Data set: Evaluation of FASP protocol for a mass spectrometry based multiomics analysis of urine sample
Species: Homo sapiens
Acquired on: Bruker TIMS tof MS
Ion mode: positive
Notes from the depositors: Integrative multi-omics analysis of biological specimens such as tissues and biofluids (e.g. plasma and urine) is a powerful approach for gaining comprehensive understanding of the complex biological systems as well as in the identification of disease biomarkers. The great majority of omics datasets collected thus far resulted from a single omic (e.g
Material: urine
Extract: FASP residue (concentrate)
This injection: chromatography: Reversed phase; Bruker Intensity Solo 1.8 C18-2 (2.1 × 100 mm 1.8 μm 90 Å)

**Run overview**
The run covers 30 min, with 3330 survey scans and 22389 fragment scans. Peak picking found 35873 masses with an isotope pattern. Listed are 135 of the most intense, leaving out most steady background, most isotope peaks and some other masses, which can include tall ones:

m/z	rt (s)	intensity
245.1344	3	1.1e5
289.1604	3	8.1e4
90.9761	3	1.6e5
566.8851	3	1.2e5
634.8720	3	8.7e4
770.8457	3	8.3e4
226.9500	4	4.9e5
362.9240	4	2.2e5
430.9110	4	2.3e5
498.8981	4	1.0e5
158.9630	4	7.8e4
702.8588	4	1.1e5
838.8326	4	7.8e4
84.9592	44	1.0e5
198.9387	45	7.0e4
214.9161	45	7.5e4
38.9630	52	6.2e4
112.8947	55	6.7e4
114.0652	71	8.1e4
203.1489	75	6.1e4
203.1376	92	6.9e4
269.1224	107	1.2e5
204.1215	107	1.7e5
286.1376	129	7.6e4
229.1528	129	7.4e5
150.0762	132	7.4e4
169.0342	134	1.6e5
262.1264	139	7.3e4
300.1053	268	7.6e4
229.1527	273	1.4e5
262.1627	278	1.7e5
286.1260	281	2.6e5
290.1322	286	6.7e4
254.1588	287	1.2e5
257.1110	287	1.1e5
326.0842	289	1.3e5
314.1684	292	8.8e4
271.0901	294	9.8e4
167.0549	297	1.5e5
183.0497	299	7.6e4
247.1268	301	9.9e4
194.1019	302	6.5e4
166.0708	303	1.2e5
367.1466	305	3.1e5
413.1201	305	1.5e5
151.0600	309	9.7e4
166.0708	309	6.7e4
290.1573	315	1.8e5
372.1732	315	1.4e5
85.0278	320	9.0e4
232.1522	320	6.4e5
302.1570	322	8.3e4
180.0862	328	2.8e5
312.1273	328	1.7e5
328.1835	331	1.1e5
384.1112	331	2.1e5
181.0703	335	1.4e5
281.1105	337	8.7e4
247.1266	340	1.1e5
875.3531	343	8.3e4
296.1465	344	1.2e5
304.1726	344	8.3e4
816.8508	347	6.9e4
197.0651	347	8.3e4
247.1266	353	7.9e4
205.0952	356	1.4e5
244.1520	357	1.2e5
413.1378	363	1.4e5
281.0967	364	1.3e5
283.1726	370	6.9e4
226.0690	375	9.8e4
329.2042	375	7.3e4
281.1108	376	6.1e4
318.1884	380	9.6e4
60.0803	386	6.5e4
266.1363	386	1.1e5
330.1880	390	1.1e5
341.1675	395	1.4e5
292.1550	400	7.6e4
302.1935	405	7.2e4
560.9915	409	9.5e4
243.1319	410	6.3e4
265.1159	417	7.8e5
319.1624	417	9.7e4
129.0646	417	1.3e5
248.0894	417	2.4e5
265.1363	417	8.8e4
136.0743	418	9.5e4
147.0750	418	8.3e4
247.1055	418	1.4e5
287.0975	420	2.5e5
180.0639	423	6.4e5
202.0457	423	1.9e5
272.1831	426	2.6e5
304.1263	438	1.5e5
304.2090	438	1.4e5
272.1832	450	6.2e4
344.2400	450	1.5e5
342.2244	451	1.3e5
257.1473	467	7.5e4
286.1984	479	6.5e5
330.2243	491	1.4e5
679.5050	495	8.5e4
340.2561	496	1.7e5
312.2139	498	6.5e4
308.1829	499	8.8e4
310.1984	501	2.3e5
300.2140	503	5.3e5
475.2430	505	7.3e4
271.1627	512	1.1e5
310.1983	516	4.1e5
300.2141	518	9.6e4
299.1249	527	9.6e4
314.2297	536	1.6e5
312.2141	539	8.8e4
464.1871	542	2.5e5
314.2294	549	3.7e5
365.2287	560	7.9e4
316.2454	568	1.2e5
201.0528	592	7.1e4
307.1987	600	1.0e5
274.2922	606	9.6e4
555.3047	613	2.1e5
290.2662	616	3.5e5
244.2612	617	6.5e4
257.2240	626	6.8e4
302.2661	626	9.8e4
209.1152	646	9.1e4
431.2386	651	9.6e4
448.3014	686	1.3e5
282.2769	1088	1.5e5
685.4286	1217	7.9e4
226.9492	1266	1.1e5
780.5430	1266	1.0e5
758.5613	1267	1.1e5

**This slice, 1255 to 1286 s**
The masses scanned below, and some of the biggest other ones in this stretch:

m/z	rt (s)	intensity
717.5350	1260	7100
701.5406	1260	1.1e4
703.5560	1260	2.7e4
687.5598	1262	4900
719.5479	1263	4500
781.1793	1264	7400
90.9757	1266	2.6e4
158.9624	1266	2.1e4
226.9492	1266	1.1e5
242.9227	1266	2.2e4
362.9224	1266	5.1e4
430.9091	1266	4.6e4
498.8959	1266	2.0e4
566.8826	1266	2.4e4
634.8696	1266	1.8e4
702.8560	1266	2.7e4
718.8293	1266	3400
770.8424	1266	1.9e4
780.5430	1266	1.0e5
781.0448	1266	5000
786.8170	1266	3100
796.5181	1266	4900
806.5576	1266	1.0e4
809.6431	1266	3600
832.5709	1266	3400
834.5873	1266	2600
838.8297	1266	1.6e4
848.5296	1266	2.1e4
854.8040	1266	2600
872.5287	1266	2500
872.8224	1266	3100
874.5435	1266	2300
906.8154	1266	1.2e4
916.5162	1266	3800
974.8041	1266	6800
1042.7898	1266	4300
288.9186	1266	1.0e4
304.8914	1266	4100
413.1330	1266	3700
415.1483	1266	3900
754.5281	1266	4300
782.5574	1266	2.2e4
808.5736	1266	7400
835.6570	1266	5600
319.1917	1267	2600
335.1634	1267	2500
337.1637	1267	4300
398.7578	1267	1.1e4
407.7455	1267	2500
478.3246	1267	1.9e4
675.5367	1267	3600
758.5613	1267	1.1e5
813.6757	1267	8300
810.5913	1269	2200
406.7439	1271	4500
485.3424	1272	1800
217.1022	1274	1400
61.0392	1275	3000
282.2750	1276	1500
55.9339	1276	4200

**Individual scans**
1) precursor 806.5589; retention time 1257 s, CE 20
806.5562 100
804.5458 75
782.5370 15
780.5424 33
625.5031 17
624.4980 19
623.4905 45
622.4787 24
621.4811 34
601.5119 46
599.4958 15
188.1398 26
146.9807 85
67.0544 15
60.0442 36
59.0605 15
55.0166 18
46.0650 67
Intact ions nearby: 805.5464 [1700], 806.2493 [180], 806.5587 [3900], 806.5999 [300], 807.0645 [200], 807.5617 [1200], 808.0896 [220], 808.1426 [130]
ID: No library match. No formula scored well. Low-mass fragments fit 60.0442 C2H6NO+, 46.0650 C2H8N+.

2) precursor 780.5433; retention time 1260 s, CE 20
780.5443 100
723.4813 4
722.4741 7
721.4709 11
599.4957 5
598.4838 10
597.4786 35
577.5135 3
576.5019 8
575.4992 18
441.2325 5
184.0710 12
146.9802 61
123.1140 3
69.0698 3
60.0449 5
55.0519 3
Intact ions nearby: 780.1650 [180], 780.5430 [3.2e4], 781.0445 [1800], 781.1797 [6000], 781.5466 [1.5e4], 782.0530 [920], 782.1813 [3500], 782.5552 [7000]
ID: Tentatively the lipid PC 34:2 (C42H80NO8P, [M+Na]+). Estimated probability 0.66.
Peaks: 60.0449 C2H6NO+; 69.0698 C5H9+; 146.9802 C2H5NaO4P+; 575.4992 C37H67O4+; 599.4957 C37H68NaO4+; 721.4709 C39H71NaO8P+ (C3H9N lost); 780.5443 C42H80NNaO8P+ (precursor)

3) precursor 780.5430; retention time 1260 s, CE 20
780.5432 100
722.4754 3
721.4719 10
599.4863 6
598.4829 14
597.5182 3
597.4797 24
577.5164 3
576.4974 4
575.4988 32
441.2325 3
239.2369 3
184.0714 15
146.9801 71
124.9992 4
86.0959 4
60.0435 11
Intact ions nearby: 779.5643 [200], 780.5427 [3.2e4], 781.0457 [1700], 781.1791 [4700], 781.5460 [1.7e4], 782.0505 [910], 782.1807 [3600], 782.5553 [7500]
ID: Ion C42H80NNaO8P+, likely [M+Na]+ of C42H80NO8P; structure open. Estimated probability 0.72. Class: Glycerophospholipids.
Peaks: 60.0435 C2H6NO+; 86.0959 C5H12N+; 146.9801 C2H5NaO4P+; 575.4988 C37H67O4+; 577.5164 C37H69O4+; 721.4719 C39H71NaO8P+ (C3H9N lost); 780.5432 C42H80NNaO8P+ (precursor)

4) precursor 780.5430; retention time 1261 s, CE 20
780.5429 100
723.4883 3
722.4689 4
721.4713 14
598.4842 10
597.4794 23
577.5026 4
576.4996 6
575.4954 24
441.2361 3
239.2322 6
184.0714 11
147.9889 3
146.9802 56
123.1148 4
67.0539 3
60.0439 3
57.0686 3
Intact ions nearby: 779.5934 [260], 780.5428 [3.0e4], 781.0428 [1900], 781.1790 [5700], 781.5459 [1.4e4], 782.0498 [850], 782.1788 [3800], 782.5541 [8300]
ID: Ion C42H80NNaO8P+, likely [M+Na]+ of C42H80NO8P; structure open. Estimated probability 0.72. Class: Glycerophospholipids.
Peaks: 57.0686 C4H9+; 60.0439 C2H6NO+; 67.0539 C5H7+; 146.9802 C2H5NaO4P+; 441.2361 C23H38O6P+; 575.4954 C35H68NaO4+; 721.4713 C39H71NaO8P+ (C3H9N lost); 722.4689 C38H70NNaO8P+ (C4H10 lost); 723.4883 C39H73NaO8P+ (C3H7N lost); 780.5429 C42H80NNaO8P+ (precursor)

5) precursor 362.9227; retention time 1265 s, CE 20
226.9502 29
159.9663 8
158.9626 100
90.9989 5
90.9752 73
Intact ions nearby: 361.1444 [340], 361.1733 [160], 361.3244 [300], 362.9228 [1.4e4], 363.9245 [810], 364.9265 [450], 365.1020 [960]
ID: Reads as salt cluster ion. Estimated probability 0.94.

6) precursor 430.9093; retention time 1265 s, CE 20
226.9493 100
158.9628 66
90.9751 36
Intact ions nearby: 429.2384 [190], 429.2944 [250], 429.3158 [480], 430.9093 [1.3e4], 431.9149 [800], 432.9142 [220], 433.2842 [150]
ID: Reads as inorganic or metal-containing ion. Estimated probability 0.80.

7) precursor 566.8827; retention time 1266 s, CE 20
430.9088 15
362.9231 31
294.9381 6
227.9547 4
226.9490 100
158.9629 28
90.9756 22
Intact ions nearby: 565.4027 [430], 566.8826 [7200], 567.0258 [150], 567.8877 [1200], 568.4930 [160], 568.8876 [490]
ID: Reads as inorganic or metal-containing ion. Estimated probability 0.80.

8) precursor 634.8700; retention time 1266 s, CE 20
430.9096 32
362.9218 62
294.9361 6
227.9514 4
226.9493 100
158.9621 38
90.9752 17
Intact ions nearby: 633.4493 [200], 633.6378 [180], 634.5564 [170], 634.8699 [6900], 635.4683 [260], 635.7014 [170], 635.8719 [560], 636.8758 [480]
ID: Reads as inorganic or metal-containing ion. Estimated probability 0.80.

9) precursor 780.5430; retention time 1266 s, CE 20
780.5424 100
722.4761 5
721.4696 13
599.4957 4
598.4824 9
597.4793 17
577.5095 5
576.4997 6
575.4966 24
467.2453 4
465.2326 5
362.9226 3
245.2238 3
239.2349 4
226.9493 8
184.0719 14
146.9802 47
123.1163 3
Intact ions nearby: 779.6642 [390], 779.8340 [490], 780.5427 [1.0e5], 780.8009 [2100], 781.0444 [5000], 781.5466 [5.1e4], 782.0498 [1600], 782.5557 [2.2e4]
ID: Tentatively the lipid PC 34:2 (C42H80NO8P, [M+Na]+). Estimated probability 0.65.
Peaks: 123.1163 C9H15+; 146.9802 C2H5NaO4P+; 239.2349 C16H31O+; 245.2238 C18H29+; 575.4966 C35H68NaO4+; 599.4957 C37H68NaO4+; 780.5424 C42H80NNaO8P+ (precursor)

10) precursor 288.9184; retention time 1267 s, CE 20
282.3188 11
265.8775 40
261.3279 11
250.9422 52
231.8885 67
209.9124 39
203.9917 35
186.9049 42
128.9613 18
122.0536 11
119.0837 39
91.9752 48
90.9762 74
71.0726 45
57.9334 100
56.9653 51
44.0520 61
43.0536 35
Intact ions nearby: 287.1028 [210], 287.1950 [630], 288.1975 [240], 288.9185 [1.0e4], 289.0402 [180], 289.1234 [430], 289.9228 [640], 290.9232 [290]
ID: Reads as inorganic or metal-containing ion. Estimated probability 0.65.

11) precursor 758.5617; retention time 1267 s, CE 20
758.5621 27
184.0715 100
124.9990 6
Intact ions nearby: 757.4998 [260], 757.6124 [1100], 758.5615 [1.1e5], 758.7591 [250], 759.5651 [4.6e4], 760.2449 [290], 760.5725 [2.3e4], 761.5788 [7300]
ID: Tentatively the lipid PC 34:2 (C42H80NO8P, [M+H]+). Estimated probability 0.54.
Peaks: 124.9990 C2H6O4P+; 184.0715 C5H15NO4P+; 758.5621 C42H81NO8P+ (precursor)

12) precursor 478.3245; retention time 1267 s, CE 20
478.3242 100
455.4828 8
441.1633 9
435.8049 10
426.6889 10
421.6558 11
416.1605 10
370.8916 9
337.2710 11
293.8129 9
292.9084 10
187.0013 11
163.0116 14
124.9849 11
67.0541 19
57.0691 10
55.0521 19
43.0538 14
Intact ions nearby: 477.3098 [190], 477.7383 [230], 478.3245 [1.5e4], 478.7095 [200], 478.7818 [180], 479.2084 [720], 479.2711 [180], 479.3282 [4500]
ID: Tentative composition C24H49NO6P+. This spectrum alone may not be enough to confirm it.

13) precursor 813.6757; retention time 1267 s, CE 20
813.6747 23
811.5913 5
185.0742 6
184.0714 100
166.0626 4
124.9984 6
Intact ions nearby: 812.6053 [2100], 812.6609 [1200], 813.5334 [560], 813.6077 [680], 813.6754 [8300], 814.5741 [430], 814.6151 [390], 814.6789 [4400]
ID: Probably SM 42:2;O2, C47H93N2O6P, as [M+H]+. Estimated probability 0.88.
Peaks: 124.9984 C2H6O4P+; 184.0714 C5H15NO4P+; 813.6747 C47H94N2O6P+ (precursor)

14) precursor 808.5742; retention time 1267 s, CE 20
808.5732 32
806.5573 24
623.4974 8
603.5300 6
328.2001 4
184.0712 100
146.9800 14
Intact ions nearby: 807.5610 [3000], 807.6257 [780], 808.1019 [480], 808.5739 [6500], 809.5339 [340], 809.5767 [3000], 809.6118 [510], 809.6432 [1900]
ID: Ion formula C44H84NNaO8P+; adduct and structure open. Estimated probability 0.96. Class: Glycerophospholipids. Another ion of the same compound would help confirm this.
Peaks: 146.9800 C2H5NaO4P+; 603.5300 C39H71O4+; 808.5732 C44H84NNaO8P+ (precursor)

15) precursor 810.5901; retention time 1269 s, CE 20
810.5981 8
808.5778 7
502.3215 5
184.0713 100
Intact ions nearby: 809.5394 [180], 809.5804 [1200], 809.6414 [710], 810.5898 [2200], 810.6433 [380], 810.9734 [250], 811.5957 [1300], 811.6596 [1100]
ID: Lipid: PC 38:4 (C46H84NO8P, [M+H]+).
Peaks: 184.0713 C5H15NO4P+; 810.5981 C46H85NO8P+ (precursor)

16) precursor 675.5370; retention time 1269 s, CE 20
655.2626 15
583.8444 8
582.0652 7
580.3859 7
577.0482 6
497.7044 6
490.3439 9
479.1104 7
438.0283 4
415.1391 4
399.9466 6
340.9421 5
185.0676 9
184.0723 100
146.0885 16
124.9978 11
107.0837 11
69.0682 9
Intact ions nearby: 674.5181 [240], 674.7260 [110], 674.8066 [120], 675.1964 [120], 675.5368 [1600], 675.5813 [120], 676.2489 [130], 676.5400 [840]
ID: [M+H]+ of SM 32:1;O2, C37H75N2O6P (rule-based lipid annotation).
Peaks: 124.9978 C4HN2O3+; 184.0723 C5H15NO4P+; 185.0676 C4H14N2O4P+

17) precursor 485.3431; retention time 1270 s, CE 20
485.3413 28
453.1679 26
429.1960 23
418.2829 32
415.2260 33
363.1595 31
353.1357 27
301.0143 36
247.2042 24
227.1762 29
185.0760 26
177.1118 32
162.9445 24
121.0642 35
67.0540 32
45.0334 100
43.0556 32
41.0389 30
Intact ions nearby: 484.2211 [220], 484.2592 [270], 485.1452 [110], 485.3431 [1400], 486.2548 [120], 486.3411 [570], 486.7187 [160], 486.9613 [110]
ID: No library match. No formula scored well. Low-mass fragments fit 121.0642 C8H9O+, 67.0540 C5H7+, 45.0334 C2H5O+.

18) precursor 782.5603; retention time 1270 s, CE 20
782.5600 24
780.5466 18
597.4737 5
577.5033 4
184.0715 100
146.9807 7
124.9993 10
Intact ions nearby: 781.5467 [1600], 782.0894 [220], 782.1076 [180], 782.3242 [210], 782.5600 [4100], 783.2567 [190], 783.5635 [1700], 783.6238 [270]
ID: Tentative composition C44H81NO8P+. Estimated probability 0.70. Class: Glycerophospholipids.
Peaks: 124.9993 C2H6O4P+; 184.0715 C5H15NO4P+; 782.5600 C44H81NO8P+ (precursor)

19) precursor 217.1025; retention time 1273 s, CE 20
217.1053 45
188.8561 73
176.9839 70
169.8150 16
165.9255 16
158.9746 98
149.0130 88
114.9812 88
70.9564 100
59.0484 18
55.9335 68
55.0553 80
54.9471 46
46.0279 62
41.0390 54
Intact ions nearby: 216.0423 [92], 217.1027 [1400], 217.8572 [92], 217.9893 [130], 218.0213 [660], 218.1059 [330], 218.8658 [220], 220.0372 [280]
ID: Reads as inorganic or metal-containing ion. This scan alone may not settle the call. Estimated probability 0.78.

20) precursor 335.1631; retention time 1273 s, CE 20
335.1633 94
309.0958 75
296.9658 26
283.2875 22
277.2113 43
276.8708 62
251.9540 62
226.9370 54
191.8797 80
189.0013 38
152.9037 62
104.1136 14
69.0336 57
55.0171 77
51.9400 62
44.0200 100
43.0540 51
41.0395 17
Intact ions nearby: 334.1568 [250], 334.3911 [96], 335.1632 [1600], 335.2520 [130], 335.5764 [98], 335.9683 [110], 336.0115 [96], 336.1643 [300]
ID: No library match. No formula scored well. Low-mass fragments fit 55.0171 C3H3O+, 43.0540 C3H7+.

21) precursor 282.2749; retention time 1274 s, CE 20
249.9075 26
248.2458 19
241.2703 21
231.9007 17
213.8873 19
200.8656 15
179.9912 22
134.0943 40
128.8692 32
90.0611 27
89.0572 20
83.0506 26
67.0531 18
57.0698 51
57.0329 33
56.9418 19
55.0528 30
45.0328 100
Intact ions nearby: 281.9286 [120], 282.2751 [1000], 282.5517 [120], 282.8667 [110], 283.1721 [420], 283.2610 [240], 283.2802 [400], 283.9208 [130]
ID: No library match. No formula scored well. Low-mass fragments fit 57.0698 C4H9+, 57.0329 C3H5O+, 45.0328 C2H5O+. The spectrum may be mixed.

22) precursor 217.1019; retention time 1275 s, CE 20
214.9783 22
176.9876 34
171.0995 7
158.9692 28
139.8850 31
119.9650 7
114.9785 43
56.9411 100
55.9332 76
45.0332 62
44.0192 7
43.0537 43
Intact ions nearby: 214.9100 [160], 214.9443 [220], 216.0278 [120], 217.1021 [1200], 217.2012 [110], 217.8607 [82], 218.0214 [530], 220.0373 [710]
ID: Reads as inorganic or metal-containing ion. This scan alone may not settle the call. Estimated probability 0.78.

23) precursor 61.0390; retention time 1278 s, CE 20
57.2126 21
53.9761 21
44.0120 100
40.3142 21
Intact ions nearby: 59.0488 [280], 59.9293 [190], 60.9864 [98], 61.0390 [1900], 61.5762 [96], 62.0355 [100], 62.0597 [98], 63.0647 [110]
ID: Tentative composition CH5N2O+. Estimated probability 0.63.
Peaks: 44.0120 CH2NO+ (NH3 lost)
Ranked candidates for CH4N2O [M+H]+: Urea, NC(N)=O (0.10); Formylhydrazine, NNC=O (0.04); something else (0.86)

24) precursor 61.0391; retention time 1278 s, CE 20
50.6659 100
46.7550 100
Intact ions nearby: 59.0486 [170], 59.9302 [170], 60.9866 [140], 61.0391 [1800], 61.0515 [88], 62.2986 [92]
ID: Tentative composition CH5N2O+. This scan alone may not settle the call. Much of the strong signal is not assigned to this ion.

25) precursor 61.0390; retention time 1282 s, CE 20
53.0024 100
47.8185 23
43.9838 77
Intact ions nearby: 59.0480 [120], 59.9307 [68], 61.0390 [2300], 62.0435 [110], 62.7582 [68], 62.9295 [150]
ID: Tentative composition CH5N2O+. This scan alone may not settle the call. Much of the strong signal is not assigned to this ion.

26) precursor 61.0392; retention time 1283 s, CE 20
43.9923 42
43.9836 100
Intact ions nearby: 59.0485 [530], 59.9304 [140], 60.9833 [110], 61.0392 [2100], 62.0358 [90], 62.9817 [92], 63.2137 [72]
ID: Tentative composition CH5N2O+. This scan alone may not settle the call. Much of the strong signal is not assigned to this ion.

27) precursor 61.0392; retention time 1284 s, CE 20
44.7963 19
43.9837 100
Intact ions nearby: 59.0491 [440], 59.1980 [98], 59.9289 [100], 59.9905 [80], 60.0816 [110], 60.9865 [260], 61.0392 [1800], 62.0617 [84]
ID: Tentative composition CH5N2O+. This scan alone may not settle the call. Much of the strong signal is not assigned to this ion.

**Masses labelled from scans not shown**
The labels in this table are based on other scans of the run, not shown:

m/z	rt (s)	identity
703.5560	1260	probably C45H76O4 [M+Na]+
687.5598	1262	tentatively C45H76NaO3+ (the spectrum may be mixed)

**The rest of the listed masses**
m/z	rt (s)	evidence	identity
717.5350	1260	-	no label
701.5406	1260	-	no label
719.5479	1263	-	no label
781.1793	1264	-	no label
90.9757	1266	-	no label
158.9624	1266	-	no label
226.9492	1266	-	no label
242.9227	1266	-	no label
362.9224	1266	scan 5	probably a salt cluster ion
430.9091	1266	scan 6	probably an inorganic or metal-containing ion
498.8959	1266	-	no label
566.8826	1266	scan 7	probably an inorganic or metal-containing ion
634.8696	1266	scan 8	probably an inorganic or metal-containing ion
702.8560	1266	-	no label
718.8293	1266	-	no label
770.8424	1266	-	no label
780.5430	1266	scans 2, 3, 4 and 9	tentatively PC 34:2, C42H80NO8P [M+Na]+
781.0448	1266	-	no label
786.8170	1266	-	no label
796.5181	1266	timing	probably [M+K]+ of the molecule that gives 780.5430 (tentatively PC 34:2)
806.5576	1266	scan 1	no label
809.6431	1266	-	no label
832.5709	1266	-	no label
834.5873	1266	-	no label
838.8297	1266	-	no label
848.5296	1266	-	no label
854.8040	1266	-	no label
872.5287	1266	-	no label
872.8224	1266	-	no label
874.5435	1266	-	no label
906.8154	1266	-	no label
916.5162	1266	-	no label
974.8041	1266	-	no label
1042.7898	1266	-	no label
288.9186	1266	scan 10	probably an inorganic or metal-containing ion
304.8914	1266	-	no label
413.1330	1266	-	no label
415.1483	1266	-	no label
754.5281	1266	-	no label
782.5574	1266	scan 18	tentatively C44H81NO8P+
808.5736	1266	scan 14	probably C44H84NNaO8P+
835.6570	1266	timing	probably [M+Na]+ of the molecule that gives 813.6757 (likely SM 42:2;O2)
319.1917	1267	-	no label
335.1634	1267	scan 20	no label
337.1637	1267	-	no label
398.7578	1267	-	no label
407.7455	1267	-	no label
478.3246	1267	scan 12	tentatively C24H49NO6P+
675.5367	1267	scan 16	SM 32:1;O2, C37H75N2O6P [M+H]+
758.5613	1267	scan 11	tentatively PC 34:2, C42H80NO8P [M+H]+
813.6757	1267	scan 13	likely SM 42:2;O2, C47H93N2O6P [M+H]+
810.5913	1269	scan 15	PC 38:4, C46H84NO8P [M+H]+
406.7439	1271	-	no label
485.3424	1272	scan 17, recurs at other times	no label (perhaps background, or a peak's tail)
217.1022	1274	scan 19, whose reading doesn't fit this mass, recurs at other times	no label (perhaps background, or a peak's tail)
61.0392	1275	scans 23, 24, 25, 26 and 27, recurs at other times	tentatively CH5N2O+ (perhaps background, or a peak's tail)
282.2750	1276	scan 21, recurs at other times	no label (perhaps background, or a peak's tail)
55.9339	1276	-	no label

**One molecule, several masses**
- At 1266 s, 2 masses probably come from one molecule, tentatively PC 34:2 (C42H80NO8P): 780.5430 [M+Na]+ and 796.5181 [M+K]+.
- At 1267 s, 2 masses probably come from one molecule, likely SM 42:2;O2 (C47H93N2O6P): 813.6757 [M+H]+ and 835.6570 [M+Na]+.